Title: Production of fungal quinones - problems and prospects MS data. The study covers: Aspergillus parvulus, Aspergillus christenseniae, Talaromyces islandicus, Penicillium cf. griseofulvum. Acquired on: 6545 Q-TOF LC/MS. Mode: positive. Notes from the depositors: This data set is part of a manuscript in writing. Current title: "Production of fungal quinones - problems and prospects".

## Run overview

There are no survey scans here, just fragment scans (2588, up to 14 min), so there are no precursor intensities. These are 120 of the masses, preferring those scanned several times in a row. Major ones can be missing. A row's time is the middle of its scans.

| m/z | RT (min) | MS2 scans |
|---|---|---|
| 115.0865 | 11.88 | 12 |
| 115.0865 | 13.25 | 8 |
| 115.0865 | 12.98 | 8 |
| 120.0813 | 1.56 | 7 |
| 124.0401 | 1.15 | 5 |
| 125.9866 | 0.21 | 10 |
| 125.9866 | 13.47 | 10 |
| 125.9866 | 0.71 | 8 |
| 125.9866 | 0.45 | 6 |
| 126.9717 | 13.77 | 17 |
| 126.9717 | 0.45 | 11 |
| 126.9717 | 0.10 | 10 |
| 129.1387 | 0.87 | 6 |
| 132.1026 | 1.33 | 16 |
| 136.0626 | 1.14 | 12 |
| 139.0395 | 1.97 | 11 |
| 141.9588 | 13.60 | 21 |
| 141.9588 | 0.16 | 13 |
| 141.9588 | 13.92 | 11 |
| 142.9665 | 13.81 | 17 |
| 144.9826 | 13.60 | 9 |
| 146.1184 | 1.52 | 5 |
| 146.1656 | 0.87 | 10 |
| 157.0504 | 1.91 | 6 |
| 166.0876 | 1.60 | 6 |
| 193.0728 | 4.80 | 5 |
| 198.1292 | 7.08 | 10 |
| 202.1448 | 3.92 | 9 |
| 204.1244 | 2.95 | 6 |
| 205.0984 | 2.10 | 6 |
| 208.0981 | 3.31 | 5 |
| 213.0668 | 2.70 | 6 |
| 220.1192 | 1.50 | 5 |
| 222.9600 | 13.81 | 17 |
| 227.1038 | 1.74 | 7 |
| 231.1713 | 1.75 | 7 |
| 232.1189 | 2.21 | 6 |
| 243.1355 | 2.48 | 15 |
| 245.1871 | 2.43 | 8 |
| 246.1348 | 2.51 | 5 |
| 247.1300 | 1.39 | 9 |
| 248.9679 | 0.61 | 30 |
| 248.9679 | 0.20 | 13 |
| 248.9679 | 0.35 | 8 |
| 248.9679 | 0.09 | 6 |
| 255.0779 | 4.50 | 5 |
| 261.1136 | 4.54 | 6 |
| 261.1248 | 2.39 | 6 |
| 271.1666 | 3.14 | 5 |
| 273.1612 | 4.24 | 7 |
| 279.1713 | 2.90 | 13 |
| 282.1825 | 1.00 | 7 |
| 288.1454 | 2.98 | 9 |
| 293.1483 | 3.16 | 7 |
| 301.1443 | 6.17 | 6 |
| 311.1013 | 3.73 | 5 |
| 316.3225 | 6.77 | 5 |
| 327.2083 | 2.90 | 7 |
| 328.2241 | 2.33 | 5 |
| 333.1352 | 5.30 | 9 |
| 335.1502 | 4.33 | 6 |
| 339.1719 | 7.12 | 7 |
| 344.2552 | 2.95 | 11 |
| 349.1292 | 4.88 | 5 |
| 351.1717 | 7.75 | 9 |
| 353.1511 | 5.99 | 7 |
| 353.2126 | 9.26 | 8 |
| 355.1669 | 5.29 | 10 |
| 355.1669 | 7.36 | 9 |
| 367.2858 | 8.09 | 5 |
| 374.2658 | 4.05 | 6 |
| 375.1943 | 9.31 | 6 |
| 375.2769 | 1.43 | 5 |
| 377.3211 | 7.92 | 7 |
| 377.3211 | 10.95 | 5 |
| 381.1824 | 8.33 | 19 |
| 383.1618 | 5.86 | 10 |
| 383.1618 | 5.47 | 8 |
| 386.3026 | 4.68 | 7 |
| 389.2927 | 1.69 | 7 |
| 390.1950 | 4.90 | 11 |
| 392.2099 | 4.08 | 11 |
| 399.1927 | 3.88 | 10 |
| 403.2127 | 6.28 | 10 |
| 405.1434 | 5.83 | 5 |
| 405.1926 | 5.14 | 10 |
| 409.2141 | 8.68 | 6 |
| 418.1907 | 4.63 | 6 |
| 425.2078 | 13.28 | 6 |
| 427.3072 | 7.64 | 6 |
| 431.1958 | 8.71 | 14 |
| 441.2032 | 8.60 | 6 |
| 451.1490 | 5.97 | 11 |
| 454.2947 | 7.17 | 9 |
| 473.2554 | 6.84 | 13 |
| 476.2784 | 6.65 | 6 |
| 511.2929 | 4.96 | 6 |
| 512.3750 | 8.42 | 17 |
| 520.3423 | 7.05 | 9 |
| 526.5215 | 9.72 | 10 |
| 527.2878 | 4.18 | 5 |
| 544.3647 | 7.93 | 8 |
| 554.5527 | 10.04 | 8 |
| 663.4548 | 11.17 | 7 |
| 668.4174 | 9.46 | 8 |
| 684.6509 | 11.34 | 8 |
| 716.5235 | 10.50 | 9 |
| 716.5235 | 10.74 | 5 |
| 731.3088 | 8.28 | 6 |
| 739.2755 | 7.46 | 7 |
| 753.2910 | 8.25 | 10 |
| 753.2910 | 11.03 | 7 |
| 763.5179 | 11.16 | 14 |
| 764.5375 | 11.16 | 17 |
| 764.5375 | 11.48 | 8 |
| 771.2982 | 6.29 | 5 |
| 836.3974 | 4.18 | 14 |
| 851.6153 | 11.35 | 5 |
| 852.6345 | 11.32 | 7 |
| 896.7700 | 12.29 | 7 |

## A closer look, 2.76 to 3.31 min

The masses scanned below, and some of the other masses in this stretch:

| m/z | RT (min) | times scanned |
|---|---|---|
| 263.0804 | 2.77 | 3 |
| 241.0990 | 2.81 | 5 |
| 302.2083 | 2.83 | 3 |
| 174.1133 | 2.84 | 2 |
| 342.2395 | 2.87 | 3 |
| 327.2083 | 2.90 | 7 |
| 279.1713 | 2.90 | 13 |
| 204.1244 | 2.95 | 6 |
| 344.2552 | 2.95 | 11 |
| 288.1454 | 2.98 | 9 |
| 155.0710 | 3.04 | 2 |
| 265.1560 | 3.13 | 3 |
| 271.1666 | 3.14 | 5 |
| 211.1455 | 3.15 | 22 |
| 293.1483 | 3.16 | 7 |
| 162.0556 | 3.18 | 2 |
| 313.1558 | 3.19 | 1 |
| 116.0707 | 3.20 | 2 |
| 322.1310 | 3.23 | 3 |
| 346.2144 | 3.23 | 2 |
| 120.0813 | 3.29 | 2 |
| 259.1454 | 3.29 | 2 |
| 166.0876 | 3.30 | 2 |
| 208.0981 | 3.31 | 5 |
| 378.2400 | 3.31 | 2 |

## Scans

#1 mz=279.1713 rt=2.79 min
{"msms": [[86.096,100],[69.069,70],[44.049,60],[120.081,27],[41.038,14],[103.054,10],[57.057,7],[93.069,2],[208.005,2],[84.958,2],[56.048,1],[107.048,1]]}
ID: H-Ile-Phe, CCC(C)C(N)C(=O)NC(Cc1ccccc1)C(=O)O or a close isomer (C15H22N2O3, [M+H]+). Estimated probability 0.97. Class: Carboxylic acids and derivatives.
Assigned peaks: 41.038: C3H5+ | 44.049: C2H6N+ | 69.069: C5H9+ | 86.096: C5H12N+ (loss of C10H11NO3) | 103.054: C8H7+ (loss of C7H16N2O3) | 120.081: C8H10N+ (loss of C7H13NO3)

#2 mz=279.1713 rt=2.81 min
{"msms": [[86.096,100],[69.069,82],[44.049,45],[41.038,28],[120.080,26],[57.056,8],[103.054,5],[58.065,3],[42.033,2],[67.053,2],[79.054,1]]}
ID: H-Ile-Phe, CCC(C)C(N)C(=O)NC(Cc1ccccc1)C(=O)O or a close isomer (C15H22N2O3, [M+H]+). Estimated probability 0.97. Class: Carboxylic acids and derivatives.
Assigned peaks: 41.038: C3H5+ | 44.049: C2H6N+ | 69.069: C5H9+ | 86.096: C5H12N+ (loss of C10H11NO3) | 103.054: C8H7+ (loss of C7H16N2O3) | 120.080: C8H10N+ (loss of C7H13NO3)

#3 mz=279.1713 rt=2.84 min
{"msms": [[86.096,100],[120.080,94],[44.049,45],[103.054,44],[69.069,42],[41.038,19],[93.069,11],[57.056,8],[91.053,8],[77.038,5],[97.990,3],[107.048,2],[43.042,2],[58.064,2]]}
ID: [M+H]+ of C15H22N2O3. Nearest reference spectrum H-Leu-Phe-OH, CC(C)CC(N)C(=O)NC(Cc1ccccc1)C(=O)O; the fit is partial, so an isomer is as likely.
Assigned peaks: 41.038: C3H5+ | 44.049: C2H6N+ | 69.069: C5H9+ | 86.096: C5H12N+ (loss of C10H11NO3) | 103.054: C8H7+ (loss of C7H16N2O3) | 120.080: C8H10N+ (loss of C7H13NO3)

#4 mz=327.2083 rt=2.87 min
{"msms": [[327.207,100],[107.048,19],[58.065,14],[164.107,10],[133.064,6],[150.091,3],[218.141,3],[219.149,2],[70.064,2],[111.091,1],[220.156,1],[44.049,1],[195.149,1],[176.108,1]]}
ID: Composition C20H27N2O2+; not identified further. Estimated probability 1.00.
Assigned peaks: 44.049: C2H6N+ | 58.065: C3H8N+ | 70.064: C4H8N+ | 107.048: C7H7O+ | 111.091: C6H11N2+ | 133.064: C9H9O+ (loss of C11H18N2O) | 150.091: C9H12NO+ (loss of C11H15NO) | 164.107: C10H14NO+ (loss of C10H13NO) | 195.149: C11H19N2O+ (loss of C9H8O) | 218.141: C13H18N2O+• | 219.149: C13H19N2O+ (loss of C7H8O) | 327.207: C20H27N2O2+ (precursor)

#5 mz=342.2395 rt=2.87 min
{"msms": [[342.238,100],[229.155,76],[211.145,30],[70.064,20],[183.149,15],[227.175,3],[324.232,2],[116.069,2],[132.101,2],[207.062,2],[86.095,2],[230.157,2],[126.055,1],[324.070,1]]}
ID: [M+H]+, C17H31N3O4, C(NC(=O)C1CCCN1C(=O)C(N)C(C)CC)(C(=O)O)C(C)CC, diprotin A [level 2] No standard was run, so an isomer is possible.
Assigned peaks: 70.064: C4H8N+ | 126.055: C6H8NO2+ | 132.101: C6H14NO2+ | 183.149: C10H19N2O+ (loss of C7H13NO3) | 229.155: C11H21N2O3+ (loss of C6H11NO) | 342.238: C17H32N3O4+ (precursor)

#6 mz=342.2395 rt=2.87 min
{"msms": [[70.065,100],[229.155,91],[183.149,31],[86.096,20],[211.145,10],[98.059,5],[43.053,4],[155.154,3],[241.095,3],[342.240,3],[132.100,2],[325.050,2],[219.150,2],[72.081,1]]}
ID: Putatively diprotin A (C17H31N3O4, [M+H]+): C(NC(=O)C1CCCN1C(=O)C(N)C(C)CC)(C(=O)O)C(C)CC Regioisomers cannot be ruled out by MS2. Class: Organic acids and derivatives > Carboxylic acids and derivatives.
Assigned peaks: 70.065: C4H8N+ | 72.081: C4H10N+ | 86.096: C5H12N+ | 183.149: C10H19N2O+ (loss of C7H13NO3) | 229.155: C11H21N2O3+ (loss of C6H11NO) | 342.240: C17H32N3O4+ (precursor)

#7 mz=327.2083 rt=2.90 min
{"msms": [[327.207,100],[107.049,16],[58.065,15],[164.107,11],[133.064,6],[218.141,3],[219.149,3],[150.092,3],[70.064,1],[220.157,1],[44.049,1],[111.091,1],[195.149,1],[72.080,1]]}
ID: Composition C20H27N2O2+; not identified further. Estimated probability 1.00.
Assigned peaks: 44.049: C2H6N+ | 58.065: C3H8N+ | 70.064: C4H8N+ | 107.049: C7H7O+ | 111.091: C6H11N2+ | 133.064: C9H9O+ (loss of C11H18N2O) | 150.092: C9H12NO+ (loss of C11H15NO) | 164.107: C10H14NO+ (loss of C10H13NO) | 195.149: C11H19N2O+ (loss of C9H8O) | 218.141: C13H18N2O+• | 219.149: C13H19N2O+ (loss of C7H8O) | 327.207: C20H27N2O2+ (precursor)

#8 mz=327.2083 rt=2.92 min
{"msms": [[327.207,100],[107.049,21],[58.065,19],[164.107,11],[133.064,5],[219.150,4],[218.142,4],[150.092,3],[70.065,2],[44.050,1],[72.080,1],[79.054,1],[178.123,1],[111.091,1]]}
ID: Composition C20H27N2O2+; not identified further. Estimated probability 1.00.
Assigned peaks: 44.050: C2H6N+ | 58.065: C3H8N+ | 70.065: C4H8N+ | 72.080: C4H10N+ | 79.054: C6H7+ | 107.049: C7H7O+ | 111.091: C6H11N2+ | 133.064: C9H9O+ (loss of C11H18N2O) | 150.092: C9H12NO+ (loss of C11H15NO) | 164.107: C10H14NO+ (loss of C10H13NO) | 218.142: C13H18N2O+• | 219.150: C13H19N2O+ (loss of C7H8O) | 327.207: C20H27N2O2+ (precursor)

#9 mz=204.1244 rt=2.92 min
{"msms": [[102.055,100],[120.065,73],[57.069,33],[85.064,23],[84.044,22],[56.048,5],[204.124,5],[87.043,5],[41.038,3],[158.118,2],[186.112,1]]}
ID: Composition C9H18NO4+; not identified further. Estimated probability 1.00.
Assigned peaks: 56.048: C3H6N+ (loss of C6H12O4) | 57.069: C4H9+ (loss of C5H9NO4) | 84.044: C4H6NO+ (loss of C5H12O3) | 85.064: C5H9O+ (loss of C4H9NO3) | 87.043: C4H7O2+ (loss of C5H11NO2) | 102.055: C4H8NO2+ (loss of C5H10O2) | 120.065: C4H10NO3+ (loss of C5H8O) | 204.124: C9H18NO4+ (precursor)

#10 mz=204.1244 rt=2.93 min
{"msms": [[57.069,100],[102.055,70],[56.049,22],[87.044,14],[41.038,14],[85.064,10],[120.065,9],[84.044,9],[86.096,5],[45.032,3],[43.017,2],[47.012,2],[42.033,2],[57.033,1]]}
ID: Composition C9H18NO4+; not identified further. Estimated probability 1.00.
Assigned peaks: 41.038: C3H5+ (loss of C6H13NO4) | 56.049: C3H6N+ (loss of C6H12O4) | 57.069: C4H9+ (loss of C5H9NO4) | 84.044: C4H6NO+ (loss of C5H12O3) | 85.064: C5H9O+ (loss of C4H9NO3) | 86.096: C5H12N+ (loss of C4H6O4) | 87.044: C4H7O2+ (loss of C5H11NO2) | 102.055: C4H8NO2+ (loss of C5H10O2) | 120.065: C4H10NO3+ (loss of C5H8O)

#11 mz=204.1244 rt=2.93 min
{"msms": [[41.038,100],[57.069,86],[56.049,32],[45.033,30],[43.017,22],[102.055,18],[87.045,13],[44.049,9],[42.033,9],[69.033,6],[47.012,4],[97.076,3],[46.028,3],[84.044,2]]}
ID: Composition C9H18NO4+; not identified further. Estimated probability 1.00.
Assigned peaks: 41.038: C3H5+ (loss of C6H13NO4) | 42.033: C2H4N+ (loss of C7H14O4) | 43.017: C2H3O+ (loss of C7H15NO3) | 44.049: C2H6N+ (loss of C7H12O4) | 45.033: C2H5O+ (loss of C7H13NO3) | 47.012: CH3O2+ (loss of C8H15NO2) | 56.049: C3H6N+ (loss of C6H12O4) | 57.069: C4H9+ (loss of C5H9NO4) | 69.033: C4H5O+ (loss of C5H13NO3) | 87.045: C4H7O2+ (loss of C5H11NO2) | 102.055: C4H8NO2+ (loss of C5H10O2)

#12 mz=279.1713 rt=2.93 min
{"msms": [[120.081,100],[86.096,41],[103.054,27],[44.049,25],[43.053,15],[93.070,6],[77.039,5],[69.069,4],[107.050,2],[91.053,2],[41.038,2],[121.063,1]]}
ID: C15H22N2O3, [M+H]+: H-Leu-Phe-OH or an isomer (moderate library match). CC(C)CC(N)C(=O)NC(Cc1ccccc1)C(=O)O.
Assigned peaks: 41.038: C3H5+ | 43.053: C3H7+ | 44.049: C2H6N+ | 69.069: C5H9+ | 86.096: C5H12N+ (loss of C10H11NO3) | 103.054: C8H7+ (loss of C7H16N2O3) | 120.081: C8H10N+ (loss of C7H13NO3)

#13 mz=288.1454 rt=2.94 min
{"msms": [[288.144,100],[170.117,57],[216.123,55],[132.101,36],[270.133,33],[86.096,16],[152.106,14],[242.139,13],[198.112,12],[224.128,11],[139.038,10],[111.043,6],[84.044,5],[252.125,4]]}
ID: C13H22NO6+; most likely C13H21NO6 as [M+H]+. No structure assigned. Estimated probability 0.97. Class: Carboxylic acids and derivatives.
Assigned peaks: 84.044: C4H6NO+ | 86.096: C5H12N+ | 111.043: C6H7O2+ (loss of C7H15NO4) | 132.101: C6H14NO2+ (loss of C7H8O4) | 139.038: C7H7O3+ (loss of C6H15NO3) | 152.106: C9H14NO+ (loss of C4H8O5) | 170.117: C9H16NO2+ (loss of C4H6O4) | 198.112: C10H16NO3+ (loss of C3H6O3) | 216.123: C10H18NO4+ (loss of C3H4O2) | 224.128: C12H18NO3+ (loss of CH2O2 + H2O) | 242.139: C12H20NO4+ (loss of CH2O2) | 270.133: C13H20NO5+ (loss of H2O) | 288.144: C13H22NO6+ (precursor)

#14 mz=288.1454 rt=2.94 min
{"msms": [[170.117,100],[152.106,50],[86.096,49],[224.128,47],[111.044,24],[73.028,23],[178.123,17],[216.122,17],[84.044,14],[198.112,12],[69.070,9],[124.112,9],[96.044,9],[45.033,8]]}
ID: C13H22NO6+; most likely C13H21NO6 as [M+H]+. No structure assigned. Estimated probability 0.96. Class: Carboxylic acids and derivatives.
Assigned peaks: 45.033: C2H5O+ | 69.070: C5H9+ | 73.028: C3H5O2+ | 84.044: C4H6NO+ | 86.096: C5H12N+ | 96.044: C5H6NO+ (loss of C8H16O5) | 111.044: C6H7O2+ (loss of C7H15NO4) | 124.112: C8H14N+ (loss of C5H8O6) | 152.106: C9H14NO+ (loss of C4H8O5) | 170.117: C9H16NO2+ (loss of C4H6O4) | 178.123: C11H16NO+ (loss of C2H6O5) | 198.112: C10H16NO3+ (loss of C3H6O3) | 216.122: C10H18NO4+ (loss of C3H4O2) | 224.128: C12H18NO3+ (loss of CH2O2 + H2O)

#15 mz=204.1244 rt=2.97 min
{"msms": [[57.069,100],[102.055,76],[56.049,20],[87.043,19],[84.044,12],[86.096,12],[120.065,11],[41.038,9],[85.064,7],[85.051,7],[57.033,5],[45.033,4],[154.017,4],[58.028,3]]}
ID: Composition C9H18NO4+; not identified further. Estimated probability 1.00.
Assigned peaks: 41.038: C3H5+ (loss of C6H13NO4) | 45.033: C2H5O+ (loss of C7H13NO3) | 56.049: C3H6N+ (loss of C6H12O4) | 57.033: C3H5O+ (loss of C6H13NO3) | 57.069: C4H9+ (loss of C5H9NO4) | 84.044: C4H6NO+ (loss of C5H12O3) | 86.096: C5H12N+ (loss of C4H6O4) | 87.043: C4H7O2+ (loss of C5H11NO2) | 102.055: C4H8NO2+ (loss of C5H10O2) | 120.065: C4H10NO3+ (loss of C5H8O)

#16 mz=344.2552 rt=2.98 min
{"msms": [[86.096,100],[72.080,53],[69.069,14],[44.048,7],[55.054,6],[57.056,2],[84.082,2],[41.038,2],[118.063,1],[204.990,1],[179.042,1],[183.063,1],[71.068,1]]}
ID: [M+H]+ of C17H33N3O4; a weak lead is Val-Leu-Ile, CCC(C)C(NC(=O)C(CC(C)C)NC(=O)C(N)C(C)C)C(=O)O or something close to it. Estimated probability 0.51. Class: Polypeptides.
Assigned peaks: 55.054: C4H7+ | 69.069: C5H9+ | 72.080: C4H10N+ | 86.096: C5H12N+

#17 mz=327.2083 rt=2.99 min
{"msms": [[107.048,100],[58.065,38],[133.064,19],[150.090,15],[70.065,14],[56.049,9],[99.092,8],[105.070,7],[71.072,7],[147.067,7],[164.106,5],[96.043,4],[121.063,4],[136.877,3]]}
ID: Tentatively CN1CC(Cc2ccc(O)cc2)N(C)CC1Cc1ccc(O)cc1 (C20H26N2O2, [M+H]+). Estimated probability 0.61.
Ranked candidates for C20H26N2O2 [M+H]+: CN1CC(Cc2ccc(O)cc2)N(C)CC1Cc1ccc(O)cc1 0.61 | something else 0.39
Assigned peaks: 56.049: C3H6N+ | 58.065: C3H8N+ | 70.065: C4H8N+ | 96.043: C5H6NO+ | 99.092: C5H11N2+ | 105.070: C8H9+ | 107.048: C7H7O+ | 133.064: C9H9O+ (loss of C11H18N2O) | 150.090: C9H12NO+ (loss of C11H15NO) | 164.106: C10H14NO+ (loss of C10H13NO)

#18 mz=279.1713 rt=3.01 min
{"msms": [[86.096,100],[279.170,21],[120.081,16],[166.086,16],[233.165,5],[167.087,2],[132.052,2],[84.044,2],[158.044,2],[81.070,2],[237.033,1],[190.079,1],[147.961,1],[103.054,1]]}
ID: [M+H]+ of C15H22N2O3; a weak lead is H-Leu-Phe-OH, CC(C)CC(N)C(=O)NC(Cc1ccccc1)C(=O)O or something close to it. Estimated probability 0.52.
Assigned peaks: 86.096: C5H12N+ (loss of C10H11NO3) | 120.081: C8H10N+ (loss of C7H13NO3) | 166.086: C9H12NO2+ (loss of C6H11NO) | 233.165: C14H21N2O+ (loss of CH2O2) | 279.170: C15H23N2O3+ (precursor)

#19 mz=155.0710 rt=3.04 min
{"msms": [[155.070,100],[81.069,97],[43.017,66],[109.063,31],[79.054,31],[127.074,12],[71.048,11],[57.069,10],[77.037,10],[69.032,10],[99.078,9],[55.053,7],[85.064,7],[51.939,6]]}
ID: Composition C8H11O3+; not identified further. Estimated probability 1.00.
Assigned peaks: 43.017: C2H3O+ (loss of C6H8O2) | 55.053: C4H7+ (loss of C4H4O3) | 57.069: C4H9+ (loss of C4H2O3) | 71.048: C4H7O+ (loss of C4H4O2) | 79.054: C6H7+ (loss of C2H4O3) | 81.069: C6H9+ (loss of C2H2O3) | 85.064: C5H9O+ (loss of C3H2O2) | 127.074: C7H11O2+ (loss of CO) | 155.070: C8H11O3+ (precursor)

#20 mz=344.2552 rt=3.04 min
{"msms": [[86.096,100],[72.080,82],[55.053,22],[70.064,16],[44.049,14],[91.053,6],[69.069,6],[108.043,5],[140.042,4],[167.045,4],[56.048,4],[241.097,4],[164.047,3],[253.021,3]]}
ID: [M+H]+ of C17H33N3O4; a weak lead is Val-Leu-Ile, CCC(C)C(NC(=O)C(CC(C)C)NC(=O)C(N)C(C)C)C(=O)O or something close to it. Estimated probability 0.51. Class: Polypeptides.
Assigned peaks: 44.049: C2H6N+ | 55.053: C4H7+ | 69.069: C5H9+ | 70.064: C4H8N+ | 72.080: C4H10N+ | 86.096: C5H12N+ | 91.053: C7H7+ | 108.043: C6H6NO+ | 167.045: C7H7N2O3+

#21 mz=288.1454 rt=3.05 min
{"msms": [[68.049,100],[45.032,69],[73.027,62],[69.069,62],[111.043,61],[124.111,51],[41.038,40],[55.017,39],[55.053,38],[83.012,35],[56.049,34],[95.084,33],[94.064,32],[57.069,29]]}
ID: C13H22NO6+; most likely C13H21NO6 as [M+H]+. No structure assigned. Estimated probability 0.88. Class: Carboxylic acids and derivatives.
Assigned peaks: 41.038: C3H5+ | 55.017: C3H3O+ | 55.053: C4H7+ | 56.049: C3H6N+ | 57.069: C4H9+ | 68.049: C4H6N+ | 69.069: C5H9+ | 73.027: C3H5O2+ | 83.012: C4H3O2+ | 94.064: C6H8N+ (loss of C7H14O6) | 111.043: C6H7O2+ (loss of C7H15NO4) | 124.111: C8H14N+ (loss of C5H8O6)

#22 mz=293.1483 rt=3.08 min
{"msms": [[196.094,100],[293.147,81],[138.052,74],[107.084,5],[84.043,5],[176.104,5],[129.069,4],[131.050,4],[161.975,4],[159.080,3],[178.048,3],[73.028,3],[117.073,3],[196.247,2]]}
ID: C13H22N2NaO4+; most likely C13H22N2O4 as [M+Na]+. No structure assigned. Estimated probability 0.94. Class: Carboxylic acids and derivatives.
Ranked candidates for C13H22N2O4 [M+Na]+: CC(=O)NC(CC(C)C)C(=O)N1CCCC1C(=O)O 0.07 | CCC(C)C(NC(C)=O)C(=O)N1CCCC1C(=O)O (in silico) 0.04 | something else 0.89
Assigned peaks: 84.043: C4H6NO+ | 129.069: C10H9+ | 138.052: C5H9NNaO2+ (loss of C8H13NO2) | 176.104: C9H15NNaO+ (loss of C4H7NO3) | 196.094: C8H15NNaO3+ (loss of C5H7NO) | 293.147: C13H22N2NaO4+ (precursor)

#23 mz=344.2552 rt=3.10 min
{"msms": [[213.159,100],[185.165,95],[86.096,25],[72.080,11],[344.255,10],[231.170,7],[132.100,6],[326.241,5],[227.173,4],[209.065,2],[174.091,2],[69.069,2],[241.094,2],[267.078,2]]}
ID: [M+H]+ of C17H33N3O4; a weak lead is Ile-Val-Leu, CCC(C)C(N)C(=O)NC(C(=O)NC(CC(C)C)C(=O)O)C(C)C or something close to it. Estimated probability 0.51. Class: Polypeptides.
Assigned peaks: 72.080: C4H10N+ | 86.096: C5H12N+ | 185.165: C10H21N2O+ (loss of C7H13NO3) | 213.159: C11H21N2O2+ (loss of C6H13NO2) | 231.170: C11H23N2O3+ (loss of C6H11NO) | 344.255: C17H34N3O4+ (precursor)

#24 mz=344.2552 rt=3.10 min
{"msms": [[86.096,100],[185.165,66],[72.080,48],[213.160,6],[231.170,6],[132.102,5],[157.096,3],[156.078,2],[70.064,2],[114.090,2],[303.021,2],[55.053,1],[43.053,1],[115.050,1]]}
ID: C17H34N3O4+; most likely C17H33N3O4 as [M+H]+. No structure assigned. Estimated probability 0.98.
Ranked candidates for C17H33N3O4 [M+H]+: Val-Ile-Ile, CCC(C)C(NC(=O)C(NC(=O)C(N)C(C)C)C(C)CC)C(=O)O 0.06 | Val-Ile-Leu, CCC(C)C(NC(=O)C(N)C(C)C)C(=O)NC(CC(C)C)C(=O)O 0.04 | Val-Leu-Ile, CCC(C)C(NC(=O)C(CC(C)C)NC(=O)C(N)C(C)C)C(=O)O 0.03 | something else 0.87
Assigned peaks: 72.080: C4H10N+ | 86.096: C5H12N+ | 132.102: C6H14NO2+ | 185.165: C10H21N2O+ (loss of C7H13NO3) | 213.160: C11H21N2O2+ (loss of C6H13NO2) | 231.170: C11H23N2O3+ (loss of C6H11NO)

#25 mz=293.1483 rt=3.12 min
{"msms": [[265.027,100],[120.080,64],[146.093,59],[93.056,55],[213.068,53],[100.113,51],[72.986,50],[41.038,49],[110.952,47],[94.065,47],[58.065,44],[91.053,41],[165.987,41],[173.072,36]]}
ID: Composition C13H22N2NaO4+; not identified further. This scan alone may not settle the call.

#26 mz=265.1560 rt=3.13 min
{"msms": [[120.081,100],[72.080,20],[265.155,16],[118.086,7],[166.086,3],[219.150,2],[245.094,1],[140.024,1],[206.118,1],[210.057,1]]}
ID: [M+H]+ of C14H20N2O3; a weak lead is Phenylalanylvaline, CC(C)C(NC(=O)C(N)Cc1ccccc1)C(=O)O or something close to it. Estimated probability 0.58. Class: Carboxylic acids and derivatives.
Assigned peaks: 72.080: C4H10N+ (loss of C10H11NO3) | 118.086: C5H12NO2+ (loss of C9H9NO) | 120.081: C8H10N+ (loss of C6H11NO3) | 265.155: C14H21N2O3+ (precursor)

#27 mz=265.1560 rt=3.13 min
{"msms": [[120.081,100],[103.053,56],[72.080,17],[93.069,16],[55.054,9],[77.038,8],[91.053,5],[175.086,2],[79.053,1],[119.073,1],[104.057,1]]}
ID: [M+H]+ of C14H20N2O3; a weak lead is Phenylalanylvaline, CC(C)C(NC(=O)C(N)Cc1ccccc1)C(=O)O or something close to it. Estimated probability 0.58.
Assigned peaks: 55.054: C4H7+ | 72.080: C4H10N+ (loss of C10H11NO3) | 77.038: C6H5+ (loss of C8H16N2O3) | 91.053: C7H7+ (loss of C7H14N2O3) | 93.069: C7H9+ (loss of C7H12N2O3) | 103.053: C8H7+ (loss of C6H14N2O3) | 120.081: C8H10N+ (loss of C6H11NO3)

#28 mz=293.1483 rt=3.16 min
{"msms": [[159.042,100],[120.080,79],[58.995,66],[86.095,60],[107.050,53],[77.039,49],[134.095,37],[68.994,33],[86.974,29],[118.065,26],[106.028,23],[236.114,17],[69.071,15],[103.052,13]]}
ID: C13H22N2NaO4+; most likely C13H22N2O4 as [M+Na]+. No structure assigned. Estimated probability 0.92. Class: Carboxylic acids and derivatives. This scan alone may not settle the call.
Assigned peaks: 68.994: CH2NaO2+ | 69.071: C5H9+ | 77.039: C6H5+ | 106.028: C6H4NO+ | 107.050: C7H7O+ (loss of C6H15N2NaO3) | 118.065: C8H8N+ | 120.080: C8H10N+ (loss of C5H12NNaO4) | 134.095: C9H12N+ (loss of C4H10NNaO4) | 159.042: C8H8NaO2+ (loss of C5H14N2O2)

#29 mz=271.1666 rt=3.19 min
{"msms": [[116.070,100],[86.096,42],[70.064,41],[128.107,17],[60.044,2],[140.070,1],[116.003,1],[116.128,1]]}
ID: Comes out with scan 22, and together they fit one molecule, C13H22N2O4, as [M+Na]+ there and [M+H]+ here. That would make the ion C13H23N2O4+.
Ranked candidates for C13H22N2O4 [M+H]+: CC(=O)NC(CC(C)C)C(=O)N1CCCC1C(=O)O 0.10 | CCC(C)C(NC(C)=O)C(=O)N1CCCC1C(=O)O (in silico) 0.07 | something else 0.83
Assigned peaks: 70.064: C4H8N+ | 86.096: C5H12N+ (loss of C8H11NO4) | 116.070: C5H10NO2+ (loss of C8H13NO2) | 128.107: C7H14NO+ (loss of C6H9NO3)

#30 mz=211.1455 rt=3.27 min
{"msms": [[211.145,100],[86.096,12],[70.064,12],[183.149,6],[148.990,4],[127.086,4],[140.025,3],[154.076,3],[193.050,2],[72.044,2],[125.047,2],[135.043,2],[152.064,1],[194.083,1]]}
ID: [M+H]+ of C11H18N2O2; a weak lead is Cyclo(proline-leucine), CC(C)CC1NC(=O)C2CCCN2C1=O or something close to it. Estimated probability 0.57. Class: Carboxylic acids and derivatives.
Ranked candidates for C11H18N2O2 [M+H]+: Cyclo(proline-leucine), CC(C)CC1NC(=O)C2CCCN2C1=O 0.33 | something else 0.67
Assigned peaks: 70.064: C4H8N+ (loss of C7H11NO2) | 72.044: C3H6NO+ (loss of C8H13NO) | 86.096: C5H12N+ (loss of C6H7NO2) | 125.047: C6H7NO2+• | 127.086: C6H11N2O+ (loss of C5H8O) | 183.149: C10H19N2O+ (loss of CO) | 211.145: C11H19N2O2+ (precursor)

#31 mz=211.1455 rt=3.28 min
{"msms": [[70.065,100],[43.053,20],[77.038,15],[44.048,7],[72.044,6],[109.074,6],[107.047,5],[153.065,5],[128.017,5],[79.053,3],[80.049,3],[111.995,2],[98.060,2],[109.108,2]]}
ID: [M+H]+ of C11H18N2O2; a weak lead is Cyclo(proline-leucine), CC(C)CC1NC(=O)C2CCCN2C1=O or something close to it. Estimated probability 0.63. Class: Carboxylic acids and derivatives.
Assigned peaks: 43.053: C3H7+ (loss of C8H12N2O2) | 70.065: C4H8N+ (loss of C7H11NO2) | 72.044: C3H6NO+ (loss of C8H13NO) | 77.038: C6H5+ (loss of C5H14N2O2) | 153.065: C7H9N2O2+ (loss of C4H10)

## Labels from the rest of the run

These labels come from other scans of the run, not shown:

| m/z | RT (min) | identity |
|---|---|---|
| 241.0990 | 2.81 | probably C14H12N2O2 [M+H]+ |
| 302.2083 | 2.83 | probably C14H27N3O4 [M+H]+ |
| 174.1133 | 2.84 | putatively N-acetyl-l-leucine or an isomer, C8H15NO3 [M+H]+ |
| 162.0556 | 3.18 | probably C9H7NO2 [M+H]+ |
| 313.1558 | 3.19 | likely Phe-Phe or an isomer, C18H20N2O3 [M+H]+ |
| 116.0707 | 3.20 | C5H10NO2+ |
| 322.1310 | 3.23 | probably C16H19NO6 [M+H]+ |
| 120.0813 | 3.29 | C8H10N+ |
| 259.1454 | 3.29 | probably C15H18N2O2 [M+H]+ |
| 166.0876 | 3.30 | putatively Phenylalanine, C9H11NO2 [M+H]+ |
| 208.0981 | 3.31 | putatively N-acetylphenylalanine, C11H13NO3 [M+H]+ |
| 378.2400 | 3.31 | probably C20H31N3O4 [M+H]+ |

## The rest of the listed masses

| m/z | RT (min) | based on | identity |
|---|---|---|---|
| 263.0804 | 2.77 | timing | probably [M+Na]+ of the molecule that gives 241.0990 (C14H12N2O2) |
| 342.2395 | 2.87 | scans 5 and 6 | putatively diprotin A or an isomer, C17H31N3O4 [M+H]+ |
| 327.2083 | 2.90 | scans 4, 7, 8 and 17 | tentatively CN1CC(Cc2ccc(O)cc2)N(C)CC1Cc1ccc(O)cc1, C20H26N2O2 [M+H]+ |
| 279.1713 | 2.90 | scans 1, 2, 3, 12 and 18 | H-Ile-Phe or an isomer, C15H22N2O3 [M+H]+ |
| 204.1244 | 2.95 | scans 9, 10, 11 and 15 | C9H18NO4+ |
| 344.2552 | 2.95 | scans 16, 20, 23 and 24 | tentatively Val-Leu-Ile or an isomer, C17H33N3O4 [M+H]+ |
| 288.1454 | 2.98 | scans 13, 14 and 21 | probably C13H21NO6 [M+H]+ |
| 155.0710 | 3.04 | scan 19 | C8H11O3+ |
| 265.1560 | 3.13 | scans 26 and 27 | tentatively Phenylalanylvaline or an isomer, C14H20N2O3 [M+H]+ |
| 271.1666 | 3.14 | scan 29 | probably C13H22N2O4 [M+H]+ |
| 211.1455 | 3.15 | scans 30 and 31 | tentatively Cyclo(proline-leucine) or an isomer, C11H18N2O2 [M+H]+ |
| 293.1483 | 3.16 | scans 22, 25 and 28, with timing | probably [M+Na]+ of the molecule that gives 271.1666 (C13H22N2O4) |
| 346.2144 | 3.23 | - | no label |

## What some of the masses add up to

- At 2.81 min, 2 masses probably come from one molecule, C14H12N2O2: 241.0990 [M+H]+ and 263.0804 [M+Na]+.
- At 3.14 min, 2 masses probably come from one molecule, C13H22N2O4: 271.1666 [M+H]+ and 293.1483 [M+Na]+.